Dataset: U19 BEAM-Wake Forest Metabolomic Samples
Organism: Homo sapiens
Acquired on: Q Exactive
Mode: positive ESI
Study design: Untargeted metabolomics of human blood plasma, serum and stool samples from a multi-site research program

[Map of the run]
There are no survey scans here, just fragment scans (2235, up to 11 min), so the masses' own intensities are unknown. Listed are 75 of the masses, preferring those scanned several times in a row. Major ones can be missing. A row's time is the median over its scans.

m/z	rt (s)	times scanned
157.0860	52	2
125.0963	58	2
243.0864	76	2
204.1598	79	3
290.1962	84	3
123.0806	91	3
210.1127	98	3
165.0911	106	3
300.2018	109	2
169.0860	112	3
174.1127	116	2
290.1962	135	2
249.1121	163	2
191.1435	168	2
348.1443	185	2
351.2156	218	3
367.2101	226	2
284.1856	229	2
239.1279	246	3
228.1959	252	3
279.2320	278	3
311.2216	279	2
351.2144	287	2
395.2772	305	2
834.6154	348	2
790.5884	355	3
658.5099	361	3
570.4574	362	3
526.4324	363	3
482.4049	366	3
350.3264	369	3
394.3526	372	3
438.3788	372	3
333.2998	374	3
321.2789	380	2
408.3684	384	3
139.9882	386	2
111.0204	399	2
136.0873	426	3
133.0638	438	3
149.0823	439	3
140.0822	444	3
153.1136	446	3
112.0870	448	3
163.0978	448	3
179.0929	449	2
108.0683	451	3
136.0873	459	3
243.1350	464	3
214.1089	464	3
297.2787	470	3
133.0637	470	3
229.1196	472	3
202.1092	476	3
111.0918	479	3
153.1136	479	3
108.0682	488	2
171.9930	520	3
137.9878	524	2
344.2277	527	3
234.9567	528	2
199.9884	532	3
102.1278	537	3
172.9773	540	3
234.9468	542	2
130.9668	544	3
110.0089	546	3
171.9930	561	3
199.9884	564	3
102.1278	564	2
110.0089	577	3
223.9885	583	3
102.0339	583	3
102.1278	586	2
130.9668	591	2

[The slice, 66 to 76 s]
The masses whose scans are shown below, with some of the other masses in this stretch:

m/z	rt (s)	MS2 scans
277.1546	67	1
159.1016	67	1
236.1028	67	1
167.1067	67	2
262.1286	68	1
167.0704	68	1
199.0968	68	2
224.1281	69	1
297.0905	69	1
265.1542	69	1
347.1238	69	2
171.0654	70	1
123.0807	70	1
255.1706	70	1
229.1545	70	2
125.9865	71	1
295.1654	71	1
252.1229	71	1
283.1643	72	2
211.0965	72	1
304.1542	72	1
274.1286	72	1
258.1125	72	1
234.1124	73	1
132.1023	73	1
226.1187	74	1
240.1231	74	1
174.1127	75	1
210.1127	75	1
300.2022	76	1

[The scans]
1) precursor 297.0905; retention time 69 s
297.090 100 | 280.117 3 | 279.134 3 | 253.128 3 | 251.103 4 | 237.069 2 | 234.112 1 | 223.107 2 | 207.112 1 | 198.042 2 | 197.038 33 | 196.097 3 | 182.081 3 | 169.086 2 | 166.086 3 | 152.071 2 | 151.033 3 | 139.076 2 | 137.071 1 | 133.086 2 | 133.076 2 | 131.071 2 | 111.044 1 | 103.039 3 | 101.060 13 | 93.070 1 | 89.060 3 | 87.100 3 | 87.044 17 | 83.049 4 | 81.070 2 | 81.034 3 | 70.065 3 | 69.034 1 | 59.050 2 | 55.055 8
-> Assigned ions: 251.103 C12H15N2O4+, 197.038 C8H9N2O2S+, 101.060 C5H9O2+, 87.044 C4H7O2+, 83.049 C5H7O+, 55.055 C4H7+. Tentative composition C13H17N2O4S+. (p = 0.61)

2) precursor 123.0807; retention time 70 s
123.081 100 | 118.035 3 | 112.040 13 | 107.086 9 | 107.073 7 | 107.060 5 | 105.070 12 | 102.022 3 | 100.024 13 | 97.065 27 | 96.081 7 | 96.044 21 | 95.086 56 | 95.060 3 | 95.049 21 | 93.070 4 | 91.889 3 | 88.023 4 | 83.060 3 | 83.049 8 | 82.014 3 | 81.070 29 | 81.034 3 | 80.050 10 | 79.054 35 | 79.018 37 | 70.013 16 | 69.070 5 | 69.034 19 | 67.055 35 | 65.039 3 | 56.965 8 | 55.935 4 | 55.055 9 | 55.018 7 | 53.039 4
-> Precursor loses H2O to 105.070, CO to 95.086, C2H4 to 95.049, C2H2O to 81.070. C8H11O+; most likely C8H10O as [M+H]+. No structure assigned. (p = 0.80).
Candidates for C8H10O [M+H]+, with the chance of each:
  1-Phenylethanol, CC(O)c1ccccc1 (0.12)
  2-Phenylethanol, OCCc1ccccc1 (0.05)
  2-Methylbenzyl alcohol, Cc1ccccc1CO (0.05)
  none of these (0.78)

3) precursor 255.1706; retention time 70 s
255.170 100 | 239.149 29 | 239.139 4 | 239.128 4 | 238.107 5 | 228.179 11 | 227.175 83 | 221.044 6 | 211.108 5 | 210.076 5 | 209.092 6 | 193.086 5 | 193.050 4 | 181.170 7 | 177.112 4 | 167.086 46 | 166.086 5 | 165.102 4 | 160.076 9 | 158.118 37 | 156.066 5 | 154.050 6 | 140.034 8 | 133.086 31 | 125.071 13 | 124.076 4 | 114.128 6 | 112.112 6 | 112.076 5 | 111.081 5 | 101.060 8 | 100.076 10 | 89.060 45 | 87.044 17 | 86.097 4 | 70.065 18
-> Precursor loses CO to 227.175. Tentative composition C13H23N2O3+. A better scan would help confirm this. (p = 0.78)

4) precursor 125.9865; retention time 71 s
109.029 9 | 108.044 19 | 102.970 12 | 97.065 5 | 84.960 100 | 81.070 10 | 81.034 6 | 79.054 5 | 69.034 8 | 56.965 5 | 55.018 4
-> Likely calcium adduct ion: CaC3H4NO2+. (p = 0.65)

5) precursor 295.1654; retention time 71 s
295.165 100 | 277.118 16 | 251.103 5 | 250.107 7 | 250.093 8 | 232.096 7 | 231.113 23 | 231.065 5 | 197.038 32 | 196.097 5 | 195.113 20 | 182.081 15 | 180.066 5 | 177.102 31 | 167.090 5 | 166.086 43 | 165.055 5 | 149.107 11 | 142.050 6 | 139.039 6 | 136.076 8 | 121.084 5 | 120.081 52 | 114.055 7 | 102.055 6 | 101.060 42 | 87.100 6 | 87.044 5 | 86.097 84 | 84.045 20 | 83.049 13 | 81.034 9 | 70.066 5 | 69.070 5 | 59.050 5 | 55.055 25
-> Precursor loses C6H10O4 to 149.107. C15H23N2O4+; most likely C15H22N2O4 as [M+H]+. No structure assigned. (p = 0.92). Class: Carboxylic acids and derivatives. A better scan would help confirm this.
Candidates for C15H22N2O4 [M+H]+, with the chance of each:
  Ile-Tyr, CCC(C)C(N)C(=O)NC(Cc1ccc(O)cc1)C(=O)O (0.06)
  H-Leu-Tyr-OH, CC(C)CC(N)C(=O)NC(Cc1ccc(O)cc1)C(=O)O (0.04)
  none of these (0.90)

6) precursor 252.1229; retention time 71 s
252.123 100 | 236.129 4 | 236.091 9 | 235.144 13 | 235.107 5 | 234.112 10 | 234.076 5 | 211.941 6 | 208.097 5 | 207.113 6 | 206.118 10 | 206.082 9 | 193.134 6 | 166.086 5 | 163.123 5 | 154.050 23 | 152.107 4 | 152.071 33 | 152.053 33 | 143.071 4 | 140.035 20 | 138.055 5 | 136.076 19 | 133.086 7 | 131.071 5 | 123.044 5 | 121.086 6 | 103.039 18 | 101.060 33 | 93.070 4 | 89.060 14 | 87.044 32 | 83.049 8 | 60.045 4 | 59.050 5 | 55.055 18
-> Precursor loses H2O to 234.112, CH2O2 to 206.118, C2H6O to 206.082. Assigned ions: 152.071 C8H10NO2+, 101.060 C5H9O2+, 87.044 C4H7O2+. C13H18NO4+; most likely C13H17NO4 as [M+H]+. No structure assigned. (p = 0.84)

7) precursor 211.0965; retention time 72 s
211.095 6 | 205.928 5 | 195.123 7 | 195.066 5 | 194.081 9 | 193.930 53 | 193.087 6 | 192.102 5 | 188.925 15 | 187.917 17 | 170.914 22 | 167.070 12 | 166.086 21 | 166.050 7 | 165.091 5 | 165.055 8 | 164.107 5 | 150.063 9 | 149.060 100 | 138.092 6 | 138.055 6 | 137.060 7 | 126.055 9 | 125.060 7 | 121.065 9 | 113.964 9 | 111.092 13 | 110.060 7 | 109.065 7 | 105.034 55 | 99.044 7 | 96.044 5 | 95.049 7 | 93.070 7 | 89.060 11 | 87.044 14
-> Assigned product ions: 149.060 C9H9O2+, 105.034 C7H5O+, 87.044 C4H7O2+. The ion is C11H15O4+. (p = 0.98).
Candidates for C11H14O4 [M+H]+, with the chance of each:
  2-(2-Hydroxyethoxy)ethyl benzoate, O=C(OCCOCCO)c1ccccc1 (0.14)
  none of these (0.86)

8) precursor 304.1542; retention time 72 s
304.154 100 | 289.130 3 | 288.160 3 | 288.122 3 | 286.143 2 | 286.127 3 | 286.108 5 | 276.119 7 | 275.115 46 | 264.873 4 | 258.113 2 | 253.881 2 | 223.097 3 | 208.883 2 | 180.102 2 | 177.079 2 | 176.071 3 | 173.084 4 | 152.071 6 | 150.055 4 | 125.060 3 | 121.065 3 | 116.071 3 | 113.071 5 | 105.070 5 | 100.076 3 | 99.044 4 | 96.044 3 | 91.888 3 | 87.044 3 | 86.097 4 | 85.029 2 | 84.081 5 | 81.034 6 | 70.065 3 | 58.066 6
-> Tentative composition C17H22NO4+. (p = 0.86).
Candidates for C17H21NO4 [M+H]+, with the chance of each:
  Hydromorphinol, CN1CCC23c4c5ccc(O)c4OC2C(O)CCC3(O)C1C5 (0.25)
  none of these (0.75)

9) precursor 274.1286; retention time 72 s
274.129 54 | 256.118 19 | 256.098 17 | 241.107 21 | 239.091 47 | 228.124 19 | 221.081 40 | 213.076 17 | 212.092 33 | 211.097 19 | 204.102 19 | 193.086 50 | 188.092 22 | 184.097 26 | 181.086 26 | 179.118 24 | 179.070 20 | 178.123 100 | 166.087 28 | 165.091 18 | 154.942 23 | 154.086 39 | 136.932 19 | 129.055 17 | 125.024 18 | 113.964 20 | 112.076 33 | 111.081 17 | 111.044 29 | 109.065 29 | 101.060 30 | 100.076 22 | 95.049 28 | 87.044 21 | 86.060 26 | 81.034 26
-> Fragment formulas: 239.091 C12H15O5+, 221.081 C12H13O4+, 193.086 C11H13O3+, 178.123 C11H16NO+, 154.086 C8H12NO2+, 112.076 C6H10NO+. The ion is C12H20NO6+. (p = 0.98)

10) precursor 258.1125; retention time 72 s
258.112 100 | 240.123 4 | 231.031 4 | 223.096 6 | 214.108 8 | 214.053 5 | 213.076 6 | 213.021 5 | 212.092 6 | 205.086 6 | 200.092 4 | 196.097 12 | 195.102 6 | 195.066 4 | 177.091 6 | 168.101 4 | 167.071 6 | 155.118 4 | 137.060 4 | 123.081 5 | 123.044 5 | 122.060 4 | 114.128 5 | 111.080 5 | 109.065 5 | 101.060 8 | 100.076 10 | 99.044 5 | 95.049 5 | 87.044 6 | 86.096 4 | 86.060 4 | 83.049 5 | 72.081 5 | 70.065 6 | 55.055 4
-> Tentative composition C15H16NO3+. (p = 0.77)

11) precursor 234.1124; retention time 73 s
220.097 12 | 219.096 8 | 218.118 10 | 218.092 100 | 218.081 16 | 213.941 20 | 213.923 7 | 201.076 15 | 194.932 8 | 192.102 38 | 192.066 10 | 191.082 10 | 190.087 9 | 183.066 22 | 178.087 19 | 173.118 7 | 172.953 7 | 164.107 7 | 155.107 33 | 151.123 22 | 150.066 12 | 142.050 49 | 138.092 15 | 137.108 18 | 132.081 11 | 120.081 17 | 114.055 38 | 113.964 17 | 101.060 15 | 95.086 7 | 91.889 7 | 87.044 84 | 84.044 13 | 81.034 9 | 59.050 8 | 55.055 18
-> Precursor loses C2H2O to 192.102, C3H6 to 192.066. Tentative composition C13H16NO3+. (p = 0.53)

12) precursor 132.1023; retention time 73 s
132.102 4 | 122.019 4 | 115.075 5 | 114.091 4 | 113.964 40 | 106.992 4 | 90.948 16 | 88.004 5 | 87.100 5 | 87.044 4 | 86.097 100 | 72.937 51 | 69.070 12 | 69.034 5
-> C6H14NO2+; most likely C6H13NO2 as [M+H]+. No structure assigned. (p = 0.97).
Candidates for C6H13NO2 [M+H]+, with the chance of each:
  Leucine, CC(C)CC(N)C(=O)O (0.22)
  Isoleucine, CCC(C)C(N)C(=O)O (0.12)
  Norleucine, CCCCC(N)C(=O)O (0.05)
  none of these (0.61)

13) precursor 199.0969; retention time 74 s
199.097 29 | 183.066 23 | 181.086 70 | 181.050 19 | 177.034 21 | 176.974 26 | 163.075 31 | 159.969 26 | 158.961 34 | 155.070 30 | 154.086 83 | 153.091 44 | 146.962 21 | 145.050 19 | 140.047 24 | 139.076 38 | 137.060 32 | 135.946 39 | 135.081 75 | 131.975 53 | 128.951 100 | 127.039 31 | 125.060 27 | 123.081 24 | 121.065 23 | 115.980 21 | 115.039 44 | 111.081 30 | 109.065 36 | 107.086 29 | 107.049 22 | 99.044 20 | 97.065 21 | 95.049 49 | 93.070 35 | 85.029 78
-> Precursor loses H2O to 181.086, CH2O2 to 153.091, C2H4O2 to 139.076, CH2O2 + H2O to 135.081. Low-mass fragments fit 154.086 C8H12NO2+, 135.081 C9H11O+, 115.039 C5H7O3+, 95.049 C6H7O+, 85.029 C4H5O2+.

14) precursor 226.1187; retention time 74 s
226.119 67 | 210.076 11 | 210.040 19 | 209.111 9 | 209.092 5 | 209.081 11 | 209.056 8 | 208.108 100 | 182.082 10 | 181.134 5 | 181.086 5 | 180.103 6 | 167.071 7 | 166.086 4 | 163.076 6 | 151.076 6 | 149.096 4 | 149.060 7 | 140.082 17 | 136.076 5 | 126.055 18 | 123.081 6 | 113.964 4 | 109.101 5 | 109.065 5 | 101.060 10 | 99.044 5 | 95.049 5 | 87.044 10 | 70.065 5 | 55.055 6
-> C10H16N3O3+; most likely C10H15N3O3 as [M+H]+. No structure assigned. (p = 0.92)

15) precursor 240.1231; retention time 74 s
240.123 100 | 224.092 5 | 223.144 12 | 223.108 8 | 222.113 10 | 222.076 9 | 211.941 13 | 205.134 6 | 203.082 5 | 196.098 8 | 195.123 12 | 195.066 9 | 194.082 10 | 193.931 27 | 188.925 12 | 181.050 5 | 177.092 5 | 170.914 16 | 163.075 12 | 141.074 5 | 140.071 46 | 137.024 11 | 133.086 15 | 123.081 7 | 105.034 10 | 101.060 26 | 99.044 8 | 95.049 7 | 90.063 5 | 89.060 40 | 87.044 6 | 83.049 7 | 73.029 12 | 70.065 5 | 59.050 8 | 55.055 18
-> The ion is C12H18NO4+. (p = 0.94)

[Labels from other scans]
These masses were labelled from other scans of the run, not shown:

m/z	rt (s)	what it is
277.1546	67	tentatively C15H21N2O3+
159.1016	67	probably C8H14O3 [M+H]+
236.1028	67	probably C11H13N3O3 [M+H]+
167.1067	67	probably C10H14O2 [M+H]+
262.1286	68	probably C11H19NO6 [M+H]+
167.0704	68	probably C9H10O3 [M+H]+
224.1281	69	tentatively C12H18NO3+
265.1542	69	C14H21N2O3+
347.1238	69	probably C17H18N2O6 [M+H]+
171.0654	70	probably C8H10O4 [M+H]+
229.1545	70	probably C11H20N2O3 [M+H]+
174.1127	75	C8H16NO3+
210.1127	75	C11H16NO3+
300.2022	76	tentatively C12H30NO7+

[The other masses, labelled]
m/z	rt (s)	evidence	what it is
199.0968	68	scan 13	unknown
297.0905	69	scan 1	tentatively C13H17N2O4S+
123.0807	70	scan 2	probably C8H10O [M+H]+
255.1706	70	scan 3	tentatively C13H23N2O3+
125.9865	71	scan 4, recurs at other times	probably a calcium adduct ion (perhaps background, or a peak's tail)
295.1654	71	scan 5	probably C15H22N2O4 [M+H]+
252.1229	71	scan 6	probably C13H17NO4 [M+H]+
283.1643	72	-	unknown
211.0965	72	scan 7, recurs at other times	C11H15O4+ (perhaps background, or a peak's tail)
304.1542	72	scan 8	tentatively C17H22NO4+
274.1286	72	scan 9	C12H20NO6+
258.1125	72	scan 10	tentatively C15H16NO3+
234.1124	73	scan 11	tentatively C13H16NO3+
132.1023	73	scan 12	probably C6H13NO2 [M+H]+
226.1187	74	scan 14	probably C10H15N3O3 [M+H]+
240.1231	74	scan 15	C12H18NO4+